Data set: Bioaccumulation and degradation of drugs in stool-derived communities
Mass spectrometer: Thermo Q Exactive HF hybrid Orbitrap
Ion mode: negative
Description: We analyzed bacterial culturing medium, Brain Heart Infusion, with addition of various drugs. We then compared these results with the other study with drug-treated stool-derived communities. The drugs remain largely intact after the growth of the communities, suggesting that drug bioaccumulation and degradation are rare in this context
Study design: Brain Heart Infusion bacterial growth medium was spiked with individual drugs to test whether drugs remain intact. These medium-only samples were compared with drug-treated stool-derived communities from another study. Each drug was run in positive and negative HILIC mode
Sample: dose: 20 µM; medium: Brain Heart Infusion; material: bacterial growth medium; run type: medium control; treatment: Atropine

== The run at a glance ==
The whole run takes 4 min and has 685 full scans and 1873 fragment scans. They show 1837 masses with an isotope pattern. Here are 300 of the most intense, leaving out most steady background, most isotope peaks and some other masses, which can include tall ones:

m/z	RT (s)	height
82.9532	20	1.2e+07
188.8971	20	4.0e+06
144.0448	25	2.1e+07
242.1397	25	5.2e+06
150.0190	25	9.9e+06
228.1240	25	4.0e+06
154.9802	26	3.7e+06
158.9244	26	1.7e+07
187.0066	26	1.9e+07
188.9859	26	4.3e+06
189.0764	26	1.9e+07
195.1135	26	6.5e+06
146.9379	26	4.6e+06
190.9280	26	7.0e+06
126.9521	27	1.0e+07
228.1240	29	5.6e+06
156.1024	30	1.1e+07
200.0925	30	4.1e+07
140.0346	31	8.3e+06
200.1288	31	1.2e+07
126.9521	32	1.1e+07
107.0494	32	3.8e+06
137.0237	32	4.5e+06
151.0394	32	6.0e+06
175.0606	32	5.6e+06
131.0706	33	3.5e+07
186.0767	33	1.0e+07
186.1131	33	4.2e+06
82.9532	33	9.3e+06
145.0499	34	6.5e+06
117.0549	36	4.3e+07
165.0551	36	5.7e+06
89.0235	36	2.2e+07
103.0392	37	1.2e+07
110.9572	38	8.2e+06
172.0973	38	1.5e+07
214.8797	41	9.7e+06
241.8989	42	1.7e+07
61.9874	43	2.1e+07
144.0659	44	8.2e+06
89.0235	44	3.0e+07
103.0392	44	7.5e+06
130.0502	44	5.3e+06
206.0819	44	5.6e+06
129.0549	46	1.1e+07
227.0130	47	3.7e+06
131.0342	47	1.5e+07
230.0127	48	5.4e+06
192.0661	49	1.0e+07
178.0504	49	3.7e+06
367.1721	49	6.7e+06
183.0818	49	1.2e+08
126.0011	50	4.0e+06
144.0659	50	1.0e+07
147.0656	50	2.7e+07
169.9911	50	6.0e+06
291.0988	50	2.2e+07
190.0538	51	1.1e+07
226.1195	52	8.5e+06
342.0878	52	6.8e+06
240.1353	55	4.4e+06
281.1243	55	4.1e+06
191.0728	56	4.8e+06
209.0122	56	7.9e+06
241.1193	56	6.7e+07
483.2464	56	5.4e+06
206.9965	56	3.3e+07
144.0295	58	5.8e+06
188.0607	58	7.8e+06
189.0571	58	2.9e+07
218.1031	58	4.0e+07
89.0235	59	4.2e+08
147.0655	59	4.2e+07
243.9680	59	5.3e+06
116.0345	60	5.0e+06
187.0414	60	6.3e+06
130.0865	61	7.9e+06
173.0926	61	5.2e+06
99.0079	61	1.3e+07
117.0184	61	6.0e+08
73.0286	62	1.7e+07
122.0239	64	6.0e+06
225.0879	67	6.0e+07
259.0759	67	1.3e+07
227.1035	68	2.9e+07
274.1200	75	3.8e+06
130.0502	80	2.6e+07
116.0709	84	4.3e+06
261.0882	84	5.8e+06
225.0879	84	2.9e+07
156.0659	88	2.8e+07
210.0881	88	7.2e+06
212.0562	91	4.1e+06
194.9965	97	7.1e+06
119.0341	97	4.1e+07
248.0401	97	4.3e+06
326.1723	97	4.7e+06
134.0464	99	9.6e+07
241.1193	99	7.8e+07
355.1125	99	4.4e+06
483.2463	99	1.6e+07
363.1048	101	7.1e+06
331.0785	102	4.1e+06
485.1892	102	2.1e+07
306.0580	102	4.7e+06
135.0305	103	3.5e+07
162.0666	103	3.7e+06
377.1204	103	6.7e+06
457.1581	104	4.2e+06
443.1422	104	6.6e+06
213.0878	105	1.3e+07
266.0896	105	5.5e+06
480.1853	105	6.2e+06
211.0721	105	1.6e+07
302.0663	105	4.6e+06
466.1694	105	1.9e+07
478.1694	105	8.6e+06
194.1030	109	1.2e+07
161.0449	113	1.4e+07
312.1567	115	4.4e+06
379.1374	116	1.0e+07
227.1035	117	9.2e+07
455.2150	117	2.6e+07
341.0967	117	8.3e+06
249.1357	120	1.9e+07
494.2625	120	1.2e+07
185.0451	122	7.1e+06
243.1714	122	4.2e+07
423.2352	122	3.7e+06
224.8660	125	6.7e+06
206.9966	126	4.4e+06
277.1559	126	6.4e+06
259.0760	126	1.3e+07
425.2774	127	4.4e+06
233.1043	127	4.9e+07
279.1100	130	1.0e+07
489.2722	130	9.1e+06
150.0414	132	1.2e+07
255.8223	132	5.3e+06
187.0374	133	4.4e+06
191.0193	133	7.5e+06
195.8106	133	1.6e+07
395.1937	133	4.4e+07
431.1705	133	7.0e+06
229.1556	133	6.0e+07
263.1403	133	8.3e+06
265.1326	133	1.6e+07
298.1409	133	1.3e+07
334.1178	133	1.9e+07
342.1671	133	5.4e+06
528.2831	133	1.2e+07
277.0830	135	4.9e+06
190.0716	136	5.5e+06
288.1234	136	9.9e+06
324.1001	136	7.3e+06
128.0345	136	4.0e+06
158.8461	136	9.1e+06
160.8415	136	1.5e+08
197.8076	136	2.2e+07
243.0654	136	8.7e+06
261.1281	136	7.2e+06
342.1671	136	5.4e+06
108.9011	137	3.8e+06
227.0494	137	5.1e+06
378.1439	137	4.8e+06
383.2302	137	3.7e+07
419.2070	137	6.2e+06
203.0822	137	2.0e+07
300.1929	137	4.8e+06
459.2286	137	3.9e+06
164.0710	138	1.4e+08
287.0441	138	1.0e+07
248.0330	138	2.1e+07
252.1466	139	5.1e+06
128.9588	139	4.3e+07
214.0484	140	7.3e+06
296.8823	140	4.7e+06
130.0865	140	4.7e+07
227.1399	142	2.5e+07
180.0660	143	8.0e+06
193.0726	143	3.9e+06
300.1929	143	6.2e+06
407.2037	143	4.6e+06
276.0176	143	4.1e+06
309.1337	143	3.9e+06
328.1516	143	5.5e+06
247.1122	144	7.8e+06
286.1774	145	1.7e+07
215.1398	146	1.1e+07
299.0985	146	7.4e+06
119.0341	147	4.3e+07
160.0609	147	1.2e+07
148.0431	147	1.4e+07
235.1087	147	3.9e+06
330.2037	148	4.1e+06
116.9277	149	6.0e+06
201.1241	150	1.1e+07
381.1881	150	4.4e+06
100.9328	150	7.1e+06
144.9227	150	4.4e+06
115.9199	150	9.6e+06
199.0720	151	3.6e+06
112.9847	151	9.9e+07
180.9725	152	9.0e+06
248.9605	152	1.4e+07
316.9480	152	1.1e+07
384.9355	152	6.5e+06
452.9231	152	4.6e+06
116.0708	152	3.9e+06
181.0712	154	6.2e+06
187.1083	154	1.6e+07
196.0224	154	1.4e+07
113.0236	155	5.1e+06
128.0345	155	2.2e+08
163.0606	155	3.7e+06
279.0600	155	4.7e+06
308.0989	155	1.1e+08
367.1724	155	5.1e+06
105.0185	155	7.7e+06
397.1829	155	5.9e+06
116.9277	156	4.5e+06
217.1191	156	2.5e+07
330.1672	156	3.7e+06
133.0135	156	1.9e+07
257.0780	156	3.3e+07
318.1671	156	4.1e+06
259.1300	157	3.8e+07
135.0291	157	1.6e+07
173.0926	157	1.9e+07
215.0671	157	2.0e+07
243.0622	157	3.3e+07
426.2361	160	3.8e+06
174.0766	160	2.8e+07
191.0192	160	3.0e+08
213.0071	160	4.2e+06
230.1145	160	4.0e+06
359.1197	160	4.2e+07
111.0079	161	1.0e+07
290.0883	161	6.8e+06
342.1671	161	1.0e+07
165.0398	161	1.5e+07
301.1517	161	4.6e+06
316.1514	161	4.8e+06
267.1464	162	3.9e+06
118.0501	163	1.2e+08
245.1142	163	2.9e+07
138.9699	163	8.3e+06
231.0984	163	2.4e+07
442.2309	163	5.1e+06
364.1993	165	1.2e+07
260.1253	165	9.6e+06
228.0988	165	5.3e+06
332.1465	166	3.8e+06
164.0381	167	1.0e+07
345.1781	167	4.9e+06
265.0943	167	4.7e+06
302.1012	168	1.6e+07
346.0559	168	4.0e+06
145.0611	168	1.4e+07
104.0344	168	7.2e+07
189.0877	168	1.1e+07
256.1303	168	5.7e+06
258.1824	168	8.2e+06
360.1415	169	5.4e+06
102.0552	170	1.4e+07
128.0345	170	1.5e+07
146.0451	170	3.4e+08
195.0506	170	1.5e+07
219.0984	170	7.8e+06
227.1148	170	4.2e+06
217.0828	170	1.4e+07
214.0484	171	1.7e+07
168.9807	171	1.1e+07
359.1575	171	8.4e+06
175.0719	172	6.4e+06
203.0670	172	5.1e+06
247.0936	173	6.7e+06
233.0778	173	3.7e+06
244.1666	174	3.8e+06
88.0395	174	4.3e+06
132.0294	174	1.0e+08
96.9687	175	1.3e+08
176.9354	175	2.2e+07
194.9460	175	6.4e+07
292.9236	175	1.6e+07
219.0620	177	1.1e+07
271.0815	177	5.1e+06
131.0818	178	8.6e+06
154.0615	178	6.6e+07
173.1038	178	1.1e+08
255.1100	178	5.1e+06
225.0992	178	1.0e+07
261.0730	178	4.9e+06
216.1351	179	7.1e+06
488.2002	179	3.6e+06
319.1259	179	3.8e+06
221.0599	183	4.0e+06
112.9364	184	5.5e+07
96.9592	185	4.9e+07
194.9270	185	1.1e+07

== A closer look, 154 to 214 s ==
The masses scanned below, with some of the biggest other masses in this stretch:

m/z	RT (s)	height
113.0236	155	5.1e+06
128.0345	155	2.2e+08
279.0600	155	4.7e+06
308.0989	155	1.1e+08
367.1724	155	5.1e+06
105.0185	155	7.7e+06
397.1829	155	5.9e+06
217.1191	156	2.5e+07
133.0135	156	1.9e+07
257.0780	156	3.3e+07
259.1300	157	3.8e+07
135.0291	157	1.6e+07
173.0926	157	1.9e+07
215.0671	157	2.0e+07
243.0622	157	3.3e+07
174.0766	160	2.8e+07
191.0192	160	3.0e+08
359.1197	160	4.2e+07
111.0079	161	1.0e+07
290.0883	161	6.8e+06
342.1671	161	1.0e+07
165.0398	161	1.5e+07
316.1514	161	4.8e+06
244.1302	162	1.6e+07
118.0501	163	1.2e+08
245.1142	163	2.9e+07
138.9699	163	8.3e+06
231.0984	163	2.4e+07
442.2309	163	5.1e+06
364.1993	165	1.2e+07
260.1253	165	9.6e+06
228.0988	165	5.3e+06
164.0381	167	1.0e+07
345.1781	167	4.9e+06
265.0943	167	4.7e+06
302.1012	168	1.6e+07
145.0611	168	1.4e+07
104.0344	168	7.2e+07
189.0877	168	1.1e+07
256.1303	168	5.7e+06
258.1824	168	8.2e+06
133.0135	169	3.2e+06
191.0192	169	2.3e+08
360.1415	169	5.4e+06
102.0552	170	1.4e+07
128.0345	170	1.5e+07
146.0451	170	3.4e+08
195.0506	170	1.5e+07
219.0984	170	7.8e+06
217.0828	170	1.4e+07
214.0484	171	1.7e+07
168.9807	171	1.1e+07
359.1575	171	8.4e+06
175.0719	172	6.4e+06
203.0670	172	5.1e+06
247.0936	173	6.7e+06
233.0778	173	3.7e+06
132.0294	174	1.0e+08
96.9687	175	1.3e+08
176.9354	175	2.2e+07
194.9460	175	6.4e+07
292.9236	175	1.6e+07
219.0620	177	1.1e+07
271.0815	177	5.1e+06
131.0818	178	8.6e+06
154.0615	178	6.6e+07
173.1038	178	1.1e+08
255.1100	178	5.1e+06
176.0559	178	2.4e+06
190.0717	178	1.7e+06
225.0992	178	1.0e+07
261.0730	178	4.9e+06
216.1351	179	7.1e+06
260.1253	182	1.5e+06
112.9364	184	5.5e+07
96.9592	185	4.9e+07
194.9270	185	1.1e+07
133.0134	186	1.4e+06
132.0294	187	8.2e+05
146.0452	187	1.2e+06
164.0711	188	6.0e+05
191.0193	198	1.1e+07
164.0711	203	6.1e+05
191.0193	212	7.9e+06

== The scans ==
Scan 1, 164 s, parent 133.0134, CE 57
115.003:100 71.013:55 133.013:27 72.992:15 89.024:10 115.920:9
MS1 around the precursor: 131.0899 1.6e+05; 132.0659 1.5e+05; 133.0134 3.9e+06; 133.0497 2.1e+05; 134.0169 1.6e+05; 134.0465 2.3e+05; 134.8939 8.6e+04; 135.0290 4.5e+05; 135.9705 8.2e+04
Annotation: The ion is C4H5O5-. Confidence 0.92.
Fragment ions:
  133.013: precursor
  115.003: C4H3O4- (loss of H2O)
  89.024: C3H5O3- (loss of CO2)
  72.992: C2HO3- (loss of C2H4O2)
  71.013: C3H3O2- (loss of CH2O3)

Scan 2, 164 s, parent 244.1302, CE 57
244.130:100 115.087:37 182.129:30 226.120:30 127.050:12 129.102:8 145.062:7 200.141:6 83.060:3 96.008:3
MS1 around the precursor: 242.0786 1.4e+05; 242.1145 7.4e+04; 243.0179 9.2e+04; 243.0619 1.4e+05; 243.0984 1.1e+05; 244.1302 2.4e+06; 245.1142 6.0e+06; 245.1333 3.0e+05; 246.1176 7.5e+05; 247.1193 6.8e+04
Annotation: The ion is C10H18N3O4-. Confidence 1.00.
Fragment ions:
  244.130: precursor
  226.120: C10H16N3O3- (loss of H2O)
  200.141: C9H18N3O2- (loss of CO2)
  182.129: C9H16N3O- (loss of CH2O3)
  145.062: C5H9N2O3- (loss of C5H9NO)
  129.102: C6H13N2O-
  127.050: C5H7N2O2-
  115.087: C5H11N2O-
  96.008: C4H2NO2-
  83.060: C4H7N2-

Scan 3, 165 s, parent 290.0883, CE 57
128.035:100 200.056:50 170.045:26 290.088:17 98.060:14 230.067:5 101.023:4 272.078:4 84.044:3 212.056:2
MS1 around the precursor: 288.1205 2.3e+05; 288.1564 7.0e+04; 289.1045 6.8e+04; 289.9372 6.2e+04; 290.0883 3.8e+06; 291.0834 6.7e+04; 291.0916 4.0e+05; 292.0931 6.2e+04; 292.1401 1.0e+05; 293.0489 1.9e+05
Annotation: Ion C11H16NO8-, likely [M-H]- of C11H17NO8; structure open. Confidence 0.99.
Fragment ions:
  290.088: precursor
  230.067: C9H12NO6- (loss of C2H4O2)
  200.056: C8H10NO5- (loss of C3H6O3)
  170.045: C7H8NO4-
  128.035: C5H6NO3-
  98.060: C5H8NO-

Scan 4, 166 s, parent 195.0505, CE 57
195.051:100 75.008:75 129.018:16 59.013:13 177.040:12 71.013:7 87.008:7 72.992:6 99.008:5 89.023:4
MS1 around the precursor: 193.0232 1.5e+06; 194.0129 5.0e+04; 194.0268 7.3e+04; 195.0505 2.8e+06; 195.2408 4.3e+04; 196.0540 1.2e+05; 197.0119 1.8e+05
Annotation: Tentative: Gluconic acid (C6H12O7, [M-H]-), O=C(O)C(O)C(O)C(O)C(O)CO, or a close isomer.
Fragment ions:
  195.051: precursor
  177.040: C6H9O6- (loss of H2O)
  129.018: C5H5O4-
  99.008: C4H3O3-
  89.023: C3H5O3-
  87.008: C3H3O3-
  75.008: C2H3O3-
  72.992: C2HO3-
  71.013: C3H3O2-
  59.013: C2H3O2-

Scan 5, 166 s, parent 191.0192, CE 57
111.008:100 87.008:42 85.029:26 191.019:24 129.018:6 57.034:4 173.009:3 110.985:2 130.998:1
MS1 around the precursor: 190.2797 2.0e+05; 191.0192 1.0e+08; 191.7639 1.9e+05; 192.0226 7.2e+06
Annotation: Citric acid, C6H8O7, [M-H]-, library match (level 2). SMILES O=C(O)CC(O)(CC(=O)O)C(=O)O.
Fragment ions:
  191.019: precursor
  173.009: C6H5O6- (loss of H2O)
  130.998: C4H3O5- from *C(O)(CC(=O)O)C(=O)O
  129.018: C5H5O4- (loss of CH2O3)
  111.008: C5H3O3- (loss of CH4O4)
  87.008: C3H3O3-
  85.029: C4H5O2-
  57.034: C3H5O-

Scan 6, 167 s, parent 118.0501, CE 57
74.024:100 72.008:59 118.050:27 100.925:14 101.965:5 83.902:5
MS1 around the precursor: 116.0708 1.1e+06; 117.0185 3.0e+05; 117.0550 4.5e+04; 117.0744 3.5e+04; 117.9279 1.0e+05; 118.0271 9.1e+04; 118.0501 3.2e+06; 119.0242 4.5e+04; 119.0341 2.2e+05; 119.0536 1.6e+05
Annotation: [M-H]- of C4H9NO3: threonine, CC(O)C(N)C(=O)O. Confidence 0.93.
Possible structures for C4H9NO3 [M-H]- (probability):
  threonine, CC(O)C(N)C(=O)O: 0.93
  other: 0.07
Fragment ions:
  118.050: precursor
  74.024: C2H4NO2- glycinate
  72.008: C2H2NO2- (loss of C2H6O)

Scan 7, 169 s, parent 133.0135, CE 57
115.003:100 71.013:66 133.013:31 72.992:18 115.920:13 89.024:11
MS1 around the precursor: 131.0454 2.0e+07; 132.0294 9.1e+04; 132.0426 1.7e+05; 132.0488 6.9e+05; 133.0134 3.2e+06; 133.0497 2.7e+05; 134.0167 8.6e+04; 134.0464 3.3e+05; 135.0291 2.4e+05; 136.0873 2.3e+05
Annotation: The ion is C4H5O5-. Confidence 1.00.
Fragment ions:
  133.013: precursor
  115.003: C4H3O4- (loss of H2O)
  89.024: C3H5O3- (loss of CO2)
  72.992: C2HO3- (loss of C2H4O2)
  71.013: C3H3O2- (loss of CH2O3)

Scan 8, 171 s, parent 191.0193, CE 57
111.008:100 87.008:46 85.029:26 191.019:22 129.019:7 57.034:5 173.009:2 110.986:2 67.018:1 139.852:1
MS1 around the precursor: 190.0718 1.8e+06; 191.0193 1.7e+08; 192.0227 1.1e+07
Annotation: Putatively Citric acid (C6H8O7, [M-H]-): O=C(O)CC(O)(CC(=O)O)C(=O)O.
Fragment ions:
  191.019: precursor
  173.009: C6H5O6- (loss of H2O)
  129.019: C5H5O4- (loss of CH2O3)
  111.008: C5H3O3- (loss of CH4O4)
  87.008: C3H3O3-
  85.029: C4H5O2-
  57.034: C3H5O-

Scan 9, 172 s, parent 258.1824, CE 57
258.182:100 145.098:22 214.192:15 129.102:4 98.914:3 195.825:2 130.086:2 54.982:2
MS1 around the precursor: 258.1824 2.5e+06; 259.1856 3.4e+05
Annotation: Ion C12H24N3O3-, likely [M-H]- of C12H25N3O3; structure open. Confidence 0.98. Likely class: Carboxylic acids and derivatives.
Possible structures for C12H25N3O3 [M-H]- (probability):
  isoleucyl-lysine, CCC(C)C(N)C(=O)NC(CCCCN)C(=O)O: 0.19
  leucyllysine, CC(C)CC(N)C(=O)NC(CCCCN)C(=O)O: 0.12
  2-amino-6-(6-aminohexanoylamino)hexanoic acid, NCCCCCC(=O)NCCCCC(N)C(=O)O: 0.04
  other: 0.65
Fragment ions:
  258.182: precursor
  214.192: C11H24N3O- (loss of CO2)
  145.098: C6H13N2O2-
  130.086: C6H12NO2-
  129.102: C6H13N2O-

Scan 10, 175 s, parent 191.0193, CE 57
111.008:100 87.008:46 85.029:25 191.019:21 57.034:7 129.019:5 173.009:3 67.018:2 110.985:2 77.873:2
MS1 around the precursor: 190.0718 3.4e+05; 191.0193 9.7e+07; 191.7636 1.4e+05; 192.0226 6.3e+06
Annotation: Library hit: Citric acid; C6H8O7; [M-H]-; O=C(O)CC(O)(CC(=O)O)C(=O)O.
Fragment ions:
  191.019: precursor
  173.009: C6H5O6- (loss of H2O)
  129.019: C5H5O4- (loss of CH2O3)
  111.008: C5H3O3- (loss of CH4O4)
  87.008: C3H3O3-
  85.029: C4H5O2-
  57.034: C3H5O-

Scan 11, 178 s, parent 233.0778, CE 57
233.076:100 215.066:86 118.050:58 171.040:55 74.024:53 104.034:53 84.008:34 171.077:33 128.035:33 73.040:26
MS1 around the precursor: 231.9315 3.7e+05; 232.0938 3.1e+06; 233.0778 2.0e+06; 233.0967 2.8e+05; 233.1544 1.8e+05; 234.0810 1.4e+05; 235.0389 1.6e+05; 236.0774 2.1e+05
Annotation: Ion C8H13N2O6-, likely [M-H]- of C8H14N2O6; structure open. Confidence 0.99. Likely class: Carboxylic acids and derivatives.
Possible structures for C8H14N2O6 [M-H]- (probability):
  aspartylthreonine, CC(O)C(NC(=O)C(N)CC(=O)O)C(=O)O: 0.35
  H-glu-ser-oh, NC(CCC(=O)O)C(=O)NC(CO)C(=O)O: 0.04
  beta-aspartyl-threonine, CC(O)C(NC(=O)CC(N)C(=O)O)C(=O)O: 0.03
  other: 0.58
Fragment ions:
  233.076: precursor
  215.066: C8H11N2O5- (loss of H2O)
  171.077: C7H11N2O3- (loss of CH2O3)
  171.040: C6H7N2O4- (loss of C2H6O2)
  128.035: C5H6NO3-
  118.050: C4H8NO3-
  104.034: C3H6NO3-
  84.008: C3H2NO2-
  74.024: C2H4NO2-
  73.040: C2H5N2O-

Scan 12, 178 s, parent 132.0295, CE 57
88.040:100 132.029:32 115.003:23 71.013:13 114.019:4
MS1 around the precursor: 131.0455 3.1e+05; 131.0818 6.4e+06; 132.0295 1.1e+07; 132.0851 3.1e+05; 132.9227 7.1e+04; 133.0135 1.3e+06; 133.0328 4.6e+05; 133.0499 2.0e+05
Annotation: The ion is C4H6NO4-. May be an in-source fragment. Confidence 0.92.
Fragment ions:
  132.029: precursor
  115.003: C4H3O4- (loss of NH3)
  114.019: C4H4NO3- (loss of H2O)
  88.040: C3H6NO2- (loss of CO2)
  71.013: C3H3O2- (loss of CH3NO2)

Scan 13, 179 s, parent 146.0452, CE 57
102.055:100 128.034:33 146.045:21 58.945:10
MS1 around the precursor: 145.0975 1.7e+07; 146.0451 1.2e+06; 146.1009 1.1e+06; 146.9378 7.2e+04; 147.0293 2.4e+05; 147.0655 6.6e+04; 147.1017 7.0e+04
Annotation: The ion is C5H8NO4-. May be an in-source fragment. Confidence 1.00.
Fragment ions:
  146.045: precursor
  128.034: C5H6NO3- (loss of H2O)
  102.055: C4H8NO2- (loss of CO2)

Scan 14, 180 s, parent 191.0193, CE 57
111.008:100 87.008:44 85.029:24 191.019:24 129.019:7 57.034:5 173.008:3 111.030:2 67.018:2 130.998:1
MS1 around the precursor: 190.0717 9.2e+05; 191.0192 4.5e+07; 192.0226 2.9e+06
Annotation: C6H8O7, seen as [M-H]-. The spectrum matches Citric acid, O=C(O)CC(O)(CC(=O)O)C(=O)O (MSI level 2).
Fragment ions:
  191.019: precursor
  173.008: C6H5O6- (loss of H2O)
  130.998: C4H3O5- from *C(O)(CC(=O)O)C(=O)O
  129.019: C5H5O4- (loss of CH2O3)
  111.008: C5H3O3- (loss of CH4O4)
  87.008: C3H3O3-
  85.029: C4H5O2-
  67.018: C4H3O-
  57.034: C3H5O-

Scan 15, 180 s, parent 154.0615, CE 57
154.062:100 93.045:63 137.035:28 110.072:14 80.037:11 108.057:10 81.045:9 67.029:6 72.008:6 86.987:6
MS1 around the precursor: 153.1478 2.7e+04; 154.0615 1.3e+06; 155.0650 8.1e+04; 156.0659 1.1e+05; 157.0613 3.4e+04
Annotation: [M-H]-, C6H9N3O2, NC(Cc1cnc[nH]1)C(=O)O, histidine [level 2].
Fragment ions:
  154.062: precursor
  137.035: C6H5N2O2- (loss of NH3)
  110.072: C5H8N3- (loss of CO2)
  108.057: C5H6N3- (loss of CH2O2)
  93.045: C5H5N2- (loss of CH3NO2)
  81.045: C4H5N2- from *Cc1cnc[nH]1
  72.008: C2H2NO2- (loss of C4H6N2)

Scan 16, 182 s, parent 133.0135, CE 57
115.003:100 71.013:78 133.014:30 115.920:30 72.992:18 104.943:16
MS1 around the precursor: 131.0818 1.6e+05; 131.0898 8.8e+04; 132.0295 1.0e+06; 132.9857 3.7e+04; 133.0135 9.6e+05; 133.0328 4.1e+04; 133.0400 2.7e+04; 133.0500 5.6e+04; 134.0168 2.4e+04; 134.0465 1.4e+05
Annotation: The ion is C4H5O5-. Confidence 1.00.
Fragment ions:
  133.014: precursor
  115.003: C4H3O4- (loss of H2O)
  72.992: C2HO3- (loss of C2H4O2)
  71.013: C3H3O2- (loss of CH2O3)

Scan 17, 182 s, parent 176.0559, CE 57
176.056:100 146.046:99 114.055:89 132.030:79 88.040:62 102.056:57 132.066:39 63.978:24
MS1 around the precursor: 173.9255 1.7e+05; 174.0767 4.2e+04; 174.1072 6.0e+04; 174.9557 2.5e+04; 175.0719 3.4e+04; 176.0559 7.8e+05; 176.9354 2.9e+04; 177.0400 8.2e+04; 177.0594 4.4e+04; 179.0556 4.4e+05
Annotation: Ion C6H10NO5-, likely [M-H]- of C6H11NO5; structure open. Confidence 0.98.
Possible structures for C6H11NO5 [M-H]- (probability):
  3-hydroxy-2-[[(2S)-2-hydroxypropanoyl]amino]propanoic acid, CC(O)C(=O)NC(CO)C(=O)O (in silico): 0.15
  CC(NC(CO)C(=O)O)C(=O)O (in silico): 0.04
  2-(carboxymethylamino)-3-hydroxybutanoic acid, CC(O)C(NCC(=O)O)C(=O)O: 0.04
  other: 0.77
Fragment ions:
  176.056: precursor
  146.046: C5H8NO4- (loss of CH2O)
  132.066: C5H10NO3- (loss of CO2)
  132.030: C4H6NO4- (loss of C2H4O)
  114.055: C5H8NO2- (loss of CH2O3)
  102.056: C4H8NO2- (loss of C2H2O3)
  88.040: C3H6NO2- (loss of C3H4O3)

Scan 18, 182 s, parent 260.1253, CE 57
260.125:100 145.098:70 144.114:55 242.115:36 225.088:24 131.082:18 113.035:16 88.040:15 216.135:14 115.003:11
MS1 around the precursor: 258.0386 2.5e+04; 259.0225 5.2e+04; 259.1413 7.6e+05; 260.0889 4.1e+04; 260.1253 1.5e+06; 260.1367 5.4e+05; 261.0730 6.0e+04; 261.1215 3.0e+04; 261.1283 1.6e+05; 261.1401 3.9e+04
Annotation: Ion C10H18N3O5-, likely [M-H]- of C10H19N3O5; structure open. Confidence 0.97.
Fragment ions:
  260.125: precursor
  242.115: C10H16N3O4- (loss of H2O)
  225.088: C10H13N2O4- (loss of H2O + NH3)
  216.135: C9H18N3O3- (loss of CO2)
  145.098: C6H13N2O2-
  144.114: C6H14N3O-
  131.082: C5H11N2O2-
  115.003: C4H3O4-
  113.035: C4H5N2O2-
  88.040: C3H6NO2-

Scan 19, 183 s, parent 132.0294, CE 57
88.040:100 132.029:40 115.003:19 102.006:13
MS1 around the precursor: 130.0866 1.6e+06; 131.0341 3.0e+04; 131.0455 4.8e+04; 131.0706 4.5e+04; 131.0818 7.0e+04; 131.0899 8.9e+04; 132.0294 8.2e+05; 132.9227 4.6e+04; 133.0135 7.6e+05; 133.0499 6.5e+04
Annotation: The ion is C4H6NO4-. May be an in-source fragment. Confidence 1.00.
Fragment ions:
  132.029: precursor
  115.003: C4H3O4- (loss of NH3)
  88.040: C3H6NO2- (loss of CO2)

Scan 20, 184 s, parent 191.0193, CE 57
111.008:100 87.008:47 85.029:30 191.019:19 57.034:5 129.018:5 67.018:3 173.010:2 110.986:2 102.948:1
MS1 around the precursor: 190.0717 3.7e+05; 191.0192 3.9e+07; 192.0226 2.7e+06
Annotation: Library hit: Citric acid; C6H8O7; [M-H]-; C(C(=O)O)C(O)(CC(=O)O)C(=O)O.
Fragment ions:
  191.019: precursor
  129.018: C5H5O4- (loss of CH2O3)
  111.008: C5H3O3- (loss of CH4O4)
  87.008: C3H3O3-
  85.029: C4H5O2-
  57.034: C3H5O-

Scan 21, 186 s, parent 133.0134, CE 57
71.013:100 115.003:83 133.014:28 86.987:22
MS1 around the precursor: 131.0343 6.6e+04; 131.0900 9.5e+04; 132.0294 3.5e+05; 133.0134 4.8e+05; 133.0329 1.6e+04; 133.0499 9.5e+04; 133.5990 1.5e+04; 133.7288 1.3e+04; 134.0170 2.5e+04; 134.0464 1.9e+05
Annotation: The ion is C4H5O5-. Confidence 0.98.
Fragment ions:
  133.014: precursor
  115.003: C4H3O4- (loss of H2O)
  71.013: C3H3O2- (loss of CH2O3)

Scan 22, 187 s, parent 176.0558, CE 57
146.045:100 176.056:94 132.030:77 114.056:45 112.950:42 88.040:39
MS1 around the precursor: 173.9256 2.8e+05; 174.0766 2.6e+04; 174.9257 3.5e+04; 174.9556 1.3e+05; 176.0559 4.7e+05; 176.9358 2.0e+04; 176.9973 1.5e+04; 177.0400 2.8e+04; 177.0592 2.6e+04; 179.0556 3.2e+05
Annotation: The ion is C6H10NO5-. Confidence 1.00.
Fragment ions:
  176.056: precursor
  146.045: C5H8NO4- (loss of CH2O)
  132.030: C4H6NO4- (loss of C2H4O)
  114.056: C5H8NO2- (loss of CH2O3)
  88.040: C3H6NO2- (loss of C3H4O3)

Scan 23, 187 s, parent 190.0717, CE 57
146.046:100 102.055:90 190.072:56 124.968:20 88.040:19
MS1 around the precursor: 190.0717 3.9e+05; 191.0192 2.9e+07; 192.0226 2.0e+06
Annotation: The ion is C7H12NO5-. Confidence 0.99.
Fragment ions:
  190.072: precursor
  146.046: C5H8NO4- (loss of C2H4O)
  102.055: C4H8NO2- (loss of C3H4O3)
  88.040: C3H6NO2-

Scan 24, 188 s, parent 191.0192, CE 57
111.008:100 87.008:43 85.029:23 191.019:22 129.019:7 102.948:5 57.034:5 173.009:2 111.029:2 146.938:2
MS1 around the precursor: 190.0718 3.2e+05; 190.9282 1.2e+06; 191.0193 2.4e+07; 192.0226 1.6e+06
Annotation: Neutral formula C6H8O7 ([M-H]-); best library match Citric acid, SMILES O=C(O)CC(O)(CC(=O)O)C(=O)O.
Fragment ions:
  191.019: precursor
  173.009: C6H5O6- (loss of H2O)
  129.019: C5H5O4- (loss of CH2O3)
  111.008: C5H3O3- (loss of CH4O4)
  87.008: C3H3O3-
  85.029: C4H5O2-
  57.034: C3H5O-

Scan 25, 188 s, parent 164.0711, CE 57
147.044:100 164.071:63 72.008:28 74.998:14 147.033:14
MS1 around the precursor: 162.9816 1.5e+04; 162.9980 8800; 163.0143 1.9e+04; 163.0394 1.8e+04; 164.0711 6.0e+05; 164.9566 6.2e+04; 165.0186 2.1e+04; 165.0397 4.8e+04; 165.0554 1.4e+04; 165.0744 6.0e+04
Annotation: [M-H]- of C9H11NO2: Phenylalanine, NC(Cc1ccccc1)C(=O)O. Confidence 0.94.
Possible structures for C9H11NO2 [M-H]- (probability):
  Phenylalanine, NC(Cc1ccccc1)C(=O)O: 0.94
  other: 0.06
Fragment ions:
  164.071: precursor
  147.044: C9H7O2- (loss of NH3)
  72.008: C2H2NO2- (loss of C7H8)

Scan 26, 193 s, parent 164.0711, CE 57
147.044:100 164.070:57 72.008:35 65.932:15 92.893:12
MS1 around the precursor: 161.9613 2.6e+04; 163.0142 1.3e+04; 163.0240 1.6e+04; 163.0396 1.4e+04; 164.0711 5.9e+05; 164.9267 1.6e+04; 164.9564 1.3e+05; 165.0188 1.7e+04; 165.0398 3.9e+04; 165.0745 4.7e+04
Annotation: Ion C9H10NO2-, likely [M-H]- of C9H11NO2; structure open. Confidence 0.96.
Possible structures for C9H11NO2 [M-H]- (probability):
  Phenylalanine, NC(Cc1ccccc1)C(=O)O: 0.36
  other: 0.64
Fragment ions:
  164.070: precursor
  147.044: C9H7O2- (loss of NH3)
  72.008: C2H2NO2- (loss of C7H8)

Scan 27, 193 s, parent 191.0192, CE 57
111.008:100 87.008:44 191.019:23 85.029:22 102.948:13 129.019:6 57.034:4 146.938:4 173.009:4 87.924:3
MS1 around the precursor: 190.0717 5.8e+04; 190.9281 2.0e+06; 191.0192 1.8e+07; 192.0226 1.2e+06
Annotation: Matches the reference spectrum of Citric acid. Formula C6H8O7, ion [M-H]-, structure C(O)(CC(=O)O)(CC(=O)O)C(=O)O.
Fragment ions:
  191.019: precursor
  173.009: C6H5O6- (loss of H2O)
  129.019: C5H5O4- (loss of CH2O3)
  111.008: C5H3O3- (loss of CH4O4)
  87.008: C3H3O3-
  85.029: C4H5O2-
  57.034: C3H5O-

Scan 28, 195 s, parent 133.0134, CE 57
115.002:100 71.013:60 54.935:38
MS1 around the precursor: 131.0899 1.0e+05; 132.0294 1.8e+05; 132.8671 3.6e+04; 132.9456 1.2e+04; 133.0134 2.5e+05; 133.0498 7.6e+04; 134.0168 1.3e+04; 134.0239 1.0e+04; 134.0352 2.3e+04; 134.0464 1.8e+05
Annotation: The ion is C4H5O5-. Confidence 0.99.
Fragment ions:
  115.002: C4H3O4- (loss of H2O)
  71.013: C3H3O2- (loss of CH2O3)

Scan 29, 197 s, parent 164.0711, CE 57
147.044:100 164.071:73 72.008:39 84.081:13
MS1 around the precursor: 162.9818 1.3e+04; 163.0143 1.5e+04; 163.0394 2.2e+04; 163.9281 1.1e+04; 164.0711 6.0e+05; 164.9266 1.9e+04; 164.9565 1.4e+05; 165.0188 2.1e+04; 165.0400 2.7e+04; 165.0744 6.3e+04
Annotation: Ion C9H10NO2-, likely [M-H]- of C9H11NO2; structure open. Confidence 0.92.
Possible structures for C9H11NO2 [M-H]- (probability):
  Phenylalanine, NC(Cc1ccccc1)C(=O)O: 0.30
  other: 0.70
Fragment ions:
  164.071: precursor
  147.044: C9H7O2- (loss of NH3)
  72.008: C2H2NO2- (loss of C7H8)

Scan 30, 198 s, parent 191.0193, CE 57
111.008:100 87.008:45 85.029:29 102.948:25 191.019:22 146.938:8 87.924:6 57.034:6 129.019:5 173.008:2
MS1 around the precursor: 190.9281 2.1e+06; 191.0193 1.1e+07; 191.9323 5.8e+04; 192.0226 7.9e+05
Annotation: Neutral formula C6H8O7 ([M-H]-); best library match Citric acid, SMILES O=C(O)CC(O)(CC(=O)O)C(=O)O.
Fragment ions:
  191.019: precursor
  173.008: C6H5O6- (loss of H2O)
  129.019: C5H5O4- (loss of CH2O3)
  111.008: C5H3O3- (loss of CH4O4)
  87.008: C3H3O3-
  85.029: C4H5O2-
  57.034: C3H5O-

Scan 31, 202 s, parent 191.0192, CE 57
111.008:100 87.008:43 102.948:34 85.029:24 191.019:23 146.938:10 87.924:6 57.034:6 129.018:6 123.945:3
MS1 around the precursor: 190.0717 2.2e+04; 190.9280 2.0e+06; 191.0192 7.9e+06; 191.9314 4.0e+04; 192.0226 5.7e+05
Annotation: C6H8O7, seen as [M-H]-. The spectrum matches Citric acid, O=C(O)CC(O)(CC(=O)O)C(=O)O (MSI level 2).
Fragment ions:
  191.019: precursor
  129.018: C5H5O4- (loss of CH2O3)
  111.008: C5H3O3- (loss of CH4O4)
  87.008: C3H3O3-
  85.029: C4H5O2-
  57.034: C3H5O-

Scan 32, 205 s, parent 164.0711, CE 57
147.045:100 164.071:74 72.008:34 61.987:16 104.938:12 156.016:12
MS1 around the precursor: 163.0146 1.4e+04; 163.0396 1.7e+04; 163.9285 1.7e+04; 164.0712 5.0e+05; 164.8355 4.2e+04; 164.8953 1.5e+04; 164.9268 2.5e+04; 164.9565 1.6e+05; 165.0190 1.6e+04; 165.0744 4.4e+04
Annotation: The ion is C9H10NO2-. Confidence 0.98.
Fragment ions:
  164.071: precursor
  147.045: C9H7O2- (loss of NH3)
  72.008: C2H2NO2- (loss of C7H8)

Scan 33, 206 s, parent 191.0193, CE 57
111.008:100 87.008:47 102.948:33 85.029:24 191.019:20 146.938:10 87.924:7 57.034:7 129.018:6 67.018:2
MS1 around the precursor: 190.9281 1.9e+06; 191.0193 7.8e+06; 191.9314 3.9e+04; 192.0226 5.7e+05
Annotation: [M-H]- of Citric acid (C6H8O7); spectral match. O=C(O)CC(O)(CC(=O)O)C(=O)O.
Fragment ions:
  191.019: precursor
  129.018: C5H5O4- (loss of CH2O3)
  111.008: C5H3O3- (loss of CH4O4)
  87.008: C3H3O3-
  85.029: C4H5O2-
  57.034: C3H5O-

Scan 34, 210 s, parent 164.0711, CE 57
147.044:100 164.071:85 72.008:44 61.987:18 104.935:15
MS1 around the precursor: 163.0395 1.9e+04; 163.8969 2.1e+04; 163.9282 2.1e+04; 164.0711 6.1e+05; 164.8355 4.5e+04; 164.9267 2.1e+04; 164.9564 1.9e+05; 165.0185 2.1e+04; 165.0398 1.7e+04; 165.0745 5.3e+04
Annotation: The ion is C9H10NO2-. Confidence 0.98.
Fragment ions:
  164.071: precursor
  147.044: C9H7O2- (loss of NH3)
  72.008: C2H2NO2- (loss of C7H8)

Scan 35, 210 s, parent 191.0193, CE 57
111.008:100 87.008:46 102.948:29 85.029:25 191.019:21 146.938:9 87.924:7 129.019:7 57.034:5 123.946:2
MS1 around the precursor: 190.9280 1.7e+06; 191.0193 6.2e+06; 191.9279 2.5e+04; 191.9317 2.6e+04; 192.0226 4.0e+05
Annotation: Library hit: Citric acid; C6H8O7; [M-H]-; O=C(O)CC(O)(CC(=O)O)C(=O)O.
Fragment ions:
  191.019: precursor
  129.019: C5H5O4- (loss of CH2O3)
  111.008: C5H3O3- (loss of CH4O4)
  87.008: C3H3O3-
  85.029: C4H5O2-
  57.034: C3H5O-

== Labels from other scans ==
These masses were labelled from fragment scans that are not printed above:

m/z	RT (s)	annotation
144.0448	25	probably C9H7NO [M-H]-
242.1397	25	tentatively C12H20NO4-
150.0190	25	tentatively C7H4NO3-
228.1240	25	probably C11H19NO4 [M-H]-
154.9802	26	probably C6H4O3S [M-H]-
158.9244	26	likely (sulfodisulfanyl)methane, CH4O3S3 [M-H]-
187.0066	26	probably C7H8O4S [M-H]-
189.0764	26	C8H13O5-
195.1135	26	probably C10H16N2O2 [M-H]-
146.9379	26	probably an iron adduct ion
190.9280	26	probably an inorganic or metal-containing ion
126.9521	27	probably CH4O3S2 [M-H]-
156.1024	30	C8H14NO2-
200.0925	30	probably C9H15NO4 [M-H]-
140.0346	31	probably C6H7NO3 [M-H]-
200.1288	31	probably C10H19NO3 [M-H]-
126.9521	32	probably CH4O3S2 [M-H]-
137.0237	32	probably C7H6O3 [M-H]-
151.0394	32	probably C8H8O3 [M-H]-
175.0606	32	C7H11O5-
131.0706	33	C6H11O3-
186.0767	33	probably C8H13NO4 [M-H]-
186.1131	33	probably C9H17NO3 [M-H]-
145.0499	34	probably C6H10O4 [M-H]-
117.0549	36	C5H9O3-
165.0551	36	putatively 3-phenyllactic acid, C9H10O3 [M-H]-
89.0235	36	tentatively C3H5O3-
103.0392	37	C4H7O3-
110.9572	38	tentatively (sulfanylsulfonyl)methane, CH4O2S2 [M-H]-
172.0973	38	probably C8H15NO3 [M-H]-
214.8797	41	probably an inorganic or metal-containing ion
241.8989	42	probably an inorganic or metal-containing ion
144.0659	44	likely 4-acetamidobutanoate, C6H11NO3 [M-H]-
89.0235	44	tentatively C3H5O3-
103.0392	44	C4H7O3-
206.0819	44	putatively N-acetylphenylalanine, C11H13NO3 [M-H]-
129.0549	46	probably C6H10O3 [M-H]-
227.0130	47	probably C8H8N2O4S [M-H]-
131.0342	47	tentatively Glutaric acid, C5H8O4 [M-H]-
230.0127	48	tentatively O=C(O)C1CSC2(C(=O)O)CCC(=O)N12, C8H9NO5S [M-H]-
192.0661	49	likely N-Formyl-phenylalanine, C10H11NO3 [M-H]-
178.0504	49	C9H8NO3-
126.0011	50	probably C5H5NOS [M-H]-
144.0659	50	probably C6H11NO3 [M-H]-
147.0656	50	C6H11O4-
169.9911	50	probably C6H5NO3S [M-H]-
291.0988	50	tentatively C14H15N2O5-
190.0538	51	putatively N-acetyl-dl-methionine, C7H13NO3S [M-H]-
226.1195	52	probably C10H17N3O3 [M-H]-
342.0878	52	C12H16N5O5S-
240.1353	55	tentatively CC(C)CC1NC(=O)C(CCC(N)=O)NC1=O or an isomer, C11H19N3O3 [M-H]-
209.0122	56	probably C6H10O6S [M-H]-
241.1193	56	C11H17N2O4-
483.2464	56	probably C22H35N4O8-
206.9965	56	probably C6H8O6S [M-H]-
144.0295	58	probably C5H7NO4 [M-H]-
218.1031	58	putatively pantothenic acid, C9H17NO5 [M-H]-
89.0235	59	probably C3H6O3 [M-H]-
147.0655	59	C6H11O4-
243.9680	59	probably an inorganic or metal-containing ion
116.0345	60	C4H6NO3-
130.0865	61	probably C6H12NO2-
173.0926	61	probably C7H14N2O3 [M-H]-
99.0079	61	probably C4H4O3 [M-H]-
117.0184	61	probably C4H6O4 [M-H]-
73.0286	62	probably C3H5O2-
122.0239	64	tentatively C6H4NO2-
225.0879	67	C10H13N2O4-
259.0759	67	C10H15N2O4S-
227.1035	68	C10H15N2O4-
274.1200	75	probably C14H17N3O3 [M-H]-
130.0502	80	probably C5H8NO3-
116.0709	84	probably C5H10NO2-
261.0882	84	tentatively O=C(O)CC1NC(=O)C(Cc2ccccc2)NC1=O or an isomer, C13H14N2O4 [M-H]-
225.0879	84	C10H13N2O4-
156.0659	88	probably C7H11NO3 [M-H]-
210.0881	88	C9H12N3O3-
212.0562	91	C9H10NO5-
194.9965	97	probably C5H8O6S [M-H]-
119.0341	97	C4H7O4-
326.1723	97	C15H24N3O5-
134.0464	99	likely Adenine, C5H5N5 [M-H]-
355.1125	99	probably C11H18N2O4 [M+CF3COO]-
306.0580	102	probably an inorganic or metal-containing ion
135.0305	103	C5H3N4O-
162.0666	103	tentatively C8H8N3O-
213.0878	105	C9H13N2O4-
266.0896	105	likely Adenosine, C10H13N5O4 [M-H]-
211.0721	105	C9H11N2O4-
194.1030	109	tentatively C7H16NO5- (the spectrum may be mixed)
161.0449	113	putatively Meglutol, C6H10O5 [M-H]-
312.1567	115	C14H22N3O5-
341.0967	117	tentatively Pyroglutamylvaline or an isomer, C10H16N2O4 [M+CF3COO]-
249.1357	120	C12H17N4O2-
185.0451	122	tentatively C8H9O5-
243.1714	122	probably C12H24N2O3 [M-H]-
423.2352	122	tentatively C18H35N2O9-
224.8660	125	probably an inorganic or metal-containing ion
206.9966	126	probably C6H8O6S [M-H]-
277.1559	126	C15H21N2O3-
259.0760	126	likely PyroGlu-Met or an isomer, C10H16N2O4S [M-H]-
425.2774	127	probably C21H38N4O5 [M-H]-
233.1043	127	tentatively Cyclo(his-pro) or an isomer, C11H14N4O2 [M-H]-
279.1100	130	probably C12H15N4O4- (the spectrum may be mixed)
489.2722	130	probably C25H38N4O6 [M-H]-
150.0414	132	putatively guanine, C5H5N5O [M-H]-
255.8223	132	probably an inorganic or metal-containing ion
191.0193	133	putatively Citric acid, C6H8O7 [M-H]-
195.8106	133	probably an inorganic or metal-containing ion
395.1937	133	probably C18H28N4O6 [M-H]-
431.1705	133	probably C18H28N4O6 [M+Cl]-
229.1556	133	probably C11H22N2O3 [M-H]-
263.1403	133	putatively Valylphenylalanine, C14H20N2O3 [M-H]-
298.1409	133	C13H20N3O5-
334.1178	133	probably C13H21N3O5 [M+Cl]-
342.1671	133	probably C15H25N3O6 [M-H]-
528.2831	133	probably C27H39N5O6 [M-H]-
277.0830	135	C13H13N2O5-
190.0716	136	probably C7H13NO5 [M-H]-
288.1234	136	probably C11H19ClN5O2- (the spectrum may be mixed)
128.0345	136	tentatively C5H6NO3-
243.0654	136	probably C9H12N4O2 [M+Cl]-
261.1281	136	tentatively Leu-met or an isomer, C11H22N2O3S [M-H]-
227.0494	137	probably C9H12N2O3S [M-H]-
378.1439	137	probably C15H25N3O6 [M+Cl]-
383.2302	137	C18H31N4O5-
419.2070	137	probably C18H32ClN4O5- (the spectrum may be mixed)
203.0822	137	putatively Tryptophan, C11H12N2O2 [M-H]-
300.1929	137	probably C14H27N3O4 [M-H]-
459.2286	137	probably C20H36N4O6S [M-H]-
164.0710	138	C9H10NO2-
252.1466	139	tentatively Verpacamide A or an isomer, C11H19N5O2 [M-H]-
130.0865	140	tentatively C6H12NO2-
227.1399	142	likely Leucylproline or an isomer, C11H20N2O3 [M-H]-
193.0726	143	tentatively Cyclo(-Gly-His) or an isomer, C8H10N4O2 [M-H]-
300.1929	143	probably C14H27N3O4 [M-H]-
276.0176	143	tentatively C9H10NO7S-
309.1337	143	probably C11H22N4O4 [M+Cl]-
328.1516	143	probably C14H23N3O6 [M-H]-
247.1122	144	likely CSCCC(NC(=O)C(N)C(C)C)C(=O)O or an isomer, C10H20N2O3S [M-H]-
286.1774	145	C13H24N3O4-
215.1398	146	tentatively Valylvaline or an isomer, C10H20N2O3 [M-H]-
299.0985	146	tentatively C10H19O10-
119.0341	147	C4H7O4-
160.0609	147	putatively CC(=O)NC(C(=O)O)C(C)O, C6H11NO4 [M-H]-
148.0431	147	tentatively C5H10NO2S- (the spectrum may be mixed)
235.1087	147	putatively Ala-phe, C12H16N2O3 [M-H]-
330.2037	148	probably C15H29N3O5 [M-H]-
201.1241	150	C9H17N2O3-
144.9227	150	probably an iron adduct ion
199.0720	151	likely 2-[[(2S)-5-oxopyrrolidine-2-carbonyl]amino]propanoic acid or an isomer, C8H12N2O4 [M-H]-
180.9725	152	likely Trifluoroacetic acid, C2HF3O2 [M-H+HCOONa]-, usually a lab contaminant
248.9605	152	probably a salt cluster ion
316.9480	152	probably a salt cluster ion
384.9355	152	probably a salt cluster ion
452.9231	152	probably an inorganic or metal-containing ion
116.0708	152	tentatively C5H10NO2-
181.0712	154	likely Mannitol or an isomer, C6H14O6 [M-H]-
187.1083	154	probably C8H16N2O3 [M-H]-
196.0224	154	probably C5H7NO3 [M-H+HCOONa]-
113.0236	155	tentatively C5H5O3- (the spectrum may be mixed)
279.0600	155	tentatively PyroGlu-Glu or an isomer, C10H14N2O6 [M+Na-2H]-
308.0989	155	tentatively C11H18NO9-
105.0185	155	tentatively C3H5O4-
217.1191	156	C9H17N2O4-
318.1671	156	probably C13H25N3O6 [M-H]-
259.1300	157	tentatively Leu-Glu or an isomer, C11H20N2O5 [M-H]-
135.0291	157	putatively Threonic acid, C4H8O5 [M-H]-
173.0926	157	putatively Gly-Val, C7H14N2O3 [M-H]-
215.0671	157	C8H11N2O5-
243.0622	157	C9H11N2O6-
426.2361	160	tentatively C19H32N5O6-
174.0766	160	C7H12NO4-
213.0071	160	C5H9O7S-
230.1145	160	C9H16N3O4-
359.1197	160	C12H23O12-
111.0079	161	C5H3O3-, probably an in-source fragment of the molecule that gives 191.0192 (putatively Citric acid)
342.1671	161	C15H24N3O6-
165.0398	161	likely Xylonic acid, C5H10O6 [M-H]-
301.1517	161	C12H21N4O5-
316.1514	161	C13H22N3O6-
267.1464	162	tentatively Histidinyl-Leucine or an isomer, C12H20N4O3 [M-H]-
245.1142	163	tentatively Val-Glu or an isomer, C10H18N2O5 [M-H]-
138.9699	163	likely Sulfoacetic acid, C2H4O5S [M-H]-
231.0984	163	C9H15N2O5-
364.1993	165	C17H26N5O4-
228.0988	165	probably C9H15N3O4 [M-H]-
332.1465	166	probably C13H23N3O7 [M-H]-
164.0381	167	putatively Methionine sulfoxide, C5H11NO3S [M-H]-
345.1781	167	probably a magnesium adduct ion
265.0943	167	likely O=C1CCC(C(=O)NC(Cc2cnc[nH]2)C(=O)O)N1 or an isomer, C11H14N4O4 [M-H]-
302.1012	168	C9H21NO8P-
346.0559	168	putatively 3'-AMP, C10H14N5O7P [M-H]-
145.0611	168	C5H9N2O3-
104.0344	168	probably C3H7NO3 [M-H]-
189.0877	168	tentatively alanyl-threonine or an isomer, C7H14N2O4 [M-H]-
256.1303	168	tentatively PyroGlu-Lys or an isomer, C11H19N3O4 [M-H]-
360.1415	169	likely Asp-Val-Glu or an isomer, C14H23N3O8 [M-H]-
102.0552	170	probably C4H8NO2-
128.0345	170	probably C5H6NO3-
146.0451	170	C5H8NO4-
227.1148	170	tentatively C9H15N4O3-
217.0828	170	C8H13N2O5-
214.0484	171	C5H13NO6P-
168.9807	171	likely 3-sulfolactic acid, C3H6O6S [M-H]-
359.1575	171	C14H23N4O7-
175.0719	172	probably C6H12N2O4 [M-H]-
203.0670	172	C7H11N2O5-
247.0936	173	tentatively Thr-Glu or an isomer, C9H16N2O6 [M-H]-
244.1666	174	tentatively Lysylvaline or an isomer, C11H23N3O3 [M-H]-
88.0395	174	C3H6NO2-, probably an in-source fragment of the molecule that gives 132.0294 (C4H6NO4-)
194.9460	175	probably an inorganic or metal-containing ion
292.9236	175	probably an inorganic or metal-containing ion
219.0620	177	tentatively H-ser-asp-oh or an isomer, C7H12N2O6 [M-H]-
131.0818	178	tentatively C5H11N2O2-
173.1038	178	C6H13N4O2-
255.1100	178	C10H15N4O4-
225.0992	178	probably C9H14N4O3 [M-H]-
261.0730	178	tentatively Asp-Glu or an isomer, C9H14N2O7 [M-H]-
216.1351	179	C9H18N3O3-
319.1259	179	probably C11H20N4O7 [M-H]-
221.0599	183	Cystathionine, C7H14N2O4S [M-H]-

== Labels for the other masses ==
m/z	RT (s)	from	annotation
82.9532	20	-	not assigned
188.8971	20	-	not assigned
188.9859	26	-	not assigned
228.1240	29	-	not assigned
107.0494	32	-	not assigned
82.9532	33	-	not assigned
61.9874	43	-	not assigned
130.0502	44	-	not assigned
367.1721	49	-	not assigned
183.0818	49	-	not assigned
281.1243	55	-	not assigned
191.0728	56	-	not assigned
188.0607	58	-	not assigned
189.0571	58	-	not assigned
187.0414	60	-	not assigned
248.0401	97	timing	probably [M+CF3COO]- of the molecule that gives 134.0464 (likely Adenine)
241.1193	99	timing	probably [M-H]- of the molecule that gives 355.1125 (C11H18N2O4)
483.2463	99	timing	probably [2M-H]- of the molecule that gives 355.1125 (C11H18N2O4)
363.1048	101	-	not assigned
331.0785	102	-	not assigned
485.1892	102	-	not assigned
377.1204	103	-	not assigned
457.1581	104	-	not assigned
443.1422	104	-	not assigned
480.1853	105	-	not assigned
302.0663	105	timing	probably [M+Cl]- of the molecule that gives 266.0896 (likely Adenosine)
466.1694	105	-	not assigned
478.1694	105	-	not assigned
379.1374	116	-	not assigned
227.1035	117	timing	probably [M-H]- of the molecule that gives 341.0967 (tentatively Pyroglutamylvaline or an isomer)
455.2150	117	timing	probably [2M-H]- of the molecule that gives 341.0967 (tentatively Pyroglutamylvaline or an isomer)
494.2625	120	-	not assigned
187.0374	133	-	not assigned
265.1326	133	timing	probably [M+Cl]- of the molecule that gives 229.1556 (C11H22N2O3)
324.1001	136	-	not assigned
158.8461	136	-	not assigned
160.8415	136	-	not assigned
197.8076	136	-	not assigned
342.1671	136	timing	probably [M-H]- of the molecule that gives 378.1439 (C15H25N3O6)
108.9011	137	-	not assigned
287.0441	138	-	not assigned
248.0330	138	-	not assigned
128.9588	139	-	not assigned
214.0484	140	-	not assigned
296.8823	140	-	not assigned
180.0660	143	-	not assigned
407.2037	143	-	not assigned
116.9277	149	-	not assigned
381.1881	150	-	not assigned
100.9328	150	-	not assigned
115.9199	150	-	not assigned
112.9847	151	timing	probably [M-H]- of the molecule that gives 180.9725 (likely Trifluoroacetic acid), usually a lab contaminant
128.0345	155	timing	probably [M-H]- of the molecule that gives 196.0224 (C5H7NO3)
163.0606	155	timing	probably [M-H-H2O]- of the molecule that gives 181.0712 (likely Mannitol or an isomer)
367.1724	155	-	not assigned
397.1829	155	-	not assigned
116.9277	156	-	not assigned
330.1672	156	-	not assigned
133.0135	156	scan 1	C4H5O5-
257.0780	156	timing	probably [M-H]- of the molecule that gives 279.0600 (tentatively PyroGlu-Glu or an isomer)
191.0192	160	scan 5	putatively Citric acid, C6H8O7 [M-H]-
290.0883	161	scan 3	probably C11H17NO8 [M-H]-
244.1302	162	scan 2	C10H18N3O4-
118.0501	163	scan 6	threonine, C4H9NO3 [M-H]-
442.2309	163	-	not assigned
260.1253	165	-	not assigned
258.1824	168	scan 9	probably C12H25N3O3 [M-H]-
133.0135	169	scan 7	C4H5O5-
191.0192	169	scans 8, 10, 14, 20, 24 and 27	putatively Citric acid, C6H8O7 [M-H]-
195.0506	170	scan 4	tentatively Gluconic acid or an isomer, C6H12O7 [M-H]-
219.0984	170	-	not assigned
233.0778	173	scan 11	probably C8H14N2O6 [M-H]-
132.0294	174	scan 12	C4H6NO4-
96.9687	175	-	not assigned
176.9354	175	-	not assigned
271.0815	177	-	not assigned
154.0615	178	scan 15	putatively histidine, C6H9N3O2 [M-H]-
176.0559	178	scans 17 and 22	probably C6H11NO5 [M-H]-
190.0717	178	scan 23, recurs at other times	C7H12NO5- (perhaps background, or a peak's tail)
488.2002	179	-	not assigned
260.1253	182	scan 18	probably C10H19N3O5 [M-H]-
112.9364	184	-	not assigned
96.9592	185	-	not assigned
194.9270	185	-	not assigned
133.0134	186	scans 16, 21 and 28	C4H5O5-
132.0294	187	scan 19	C4H6NO4-
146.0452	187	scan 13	C5H8NO4-
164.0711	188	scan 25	Phenylalanine, C9H11NO2 [M-H]-
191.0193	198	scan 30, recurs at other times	putatively Citric acid, C6H8O7 [M-H]- (perhaps background, or a peak's tail)
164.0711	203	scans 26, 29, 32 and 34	probably C9H11NO2 [M-H]-
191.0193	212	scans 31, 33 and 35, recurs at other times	putatively Citric acid, C6H8O7 [M-H]- (perhaps background, or a peak's tail)

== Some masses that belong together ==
- At 99 s, 2 masses probably come from one molecule, likely Adenine (C5H5N5): 134.0464 [M-H]- and 248.0401 [M+CF3COO]-.
- At 99 s, 3 masses probably come from one molecule, C11H18N2O4: 355.1125 [M+CF3COO]-, 241.1193 [M-H]- and 483.2463 [2M-H]-.
- At 105 s, 2 masses probably come from one molecule, likely Adenosine (C10H13N5O4): 266.0896 [M-H]- and 302.0663 [M+Cl]-.
- At 117 s, 3 masses probably come from one molecule, tentatively Pyroglutamylvaline or an isomer (C10H16N2O4): 341.0967 [M+CF3COO]-, 227.1035 [M-H]- and 455.2150 [2M-H]-.
- At 133 s, 2 masses probably come from one molecule, C11H22N2O3: 229.1556 [M-H]- and 265.1326 [M+Cl]-.
- At 137 s, 2 masses probably come from one molecule, C15H25N3O6: 378.1439 [M+Cl]- and 342.1671 [M-H]-.
- At 152 s, 2 masses probably come from one molecule, likely Trifluoroacetic acid (C2HF3O2), usually a lab contaminant: 180.9725 [M-H+HCOONa]- and 112.9847 [M-H]-.
- At 154 s, 2 masses probably come from one molecule, likely Mannitol or an isomer (C6H14O6): 181.0712 [M-H]- and 163.0606 [M-H-H2O]-.
- At 154 s, 2 masses probably come from one molecule, C5H7NO3: 196.0224 [M-H+HCOONa]- and 128.0345 [M-H]-.
- At 155 s, 2 masses probably come from one molecule, tentatively PyroGlu-Glu or an isomer (C10H14N2O6): 279.0600 [M+Na-2H]- and 257.0780 [M-H]-.
- At 160 s, 2 masses probably come from one molecule, putatively Citric acid (C6H8O7): 191.0192 [M-H]- and 111.0079 fragment.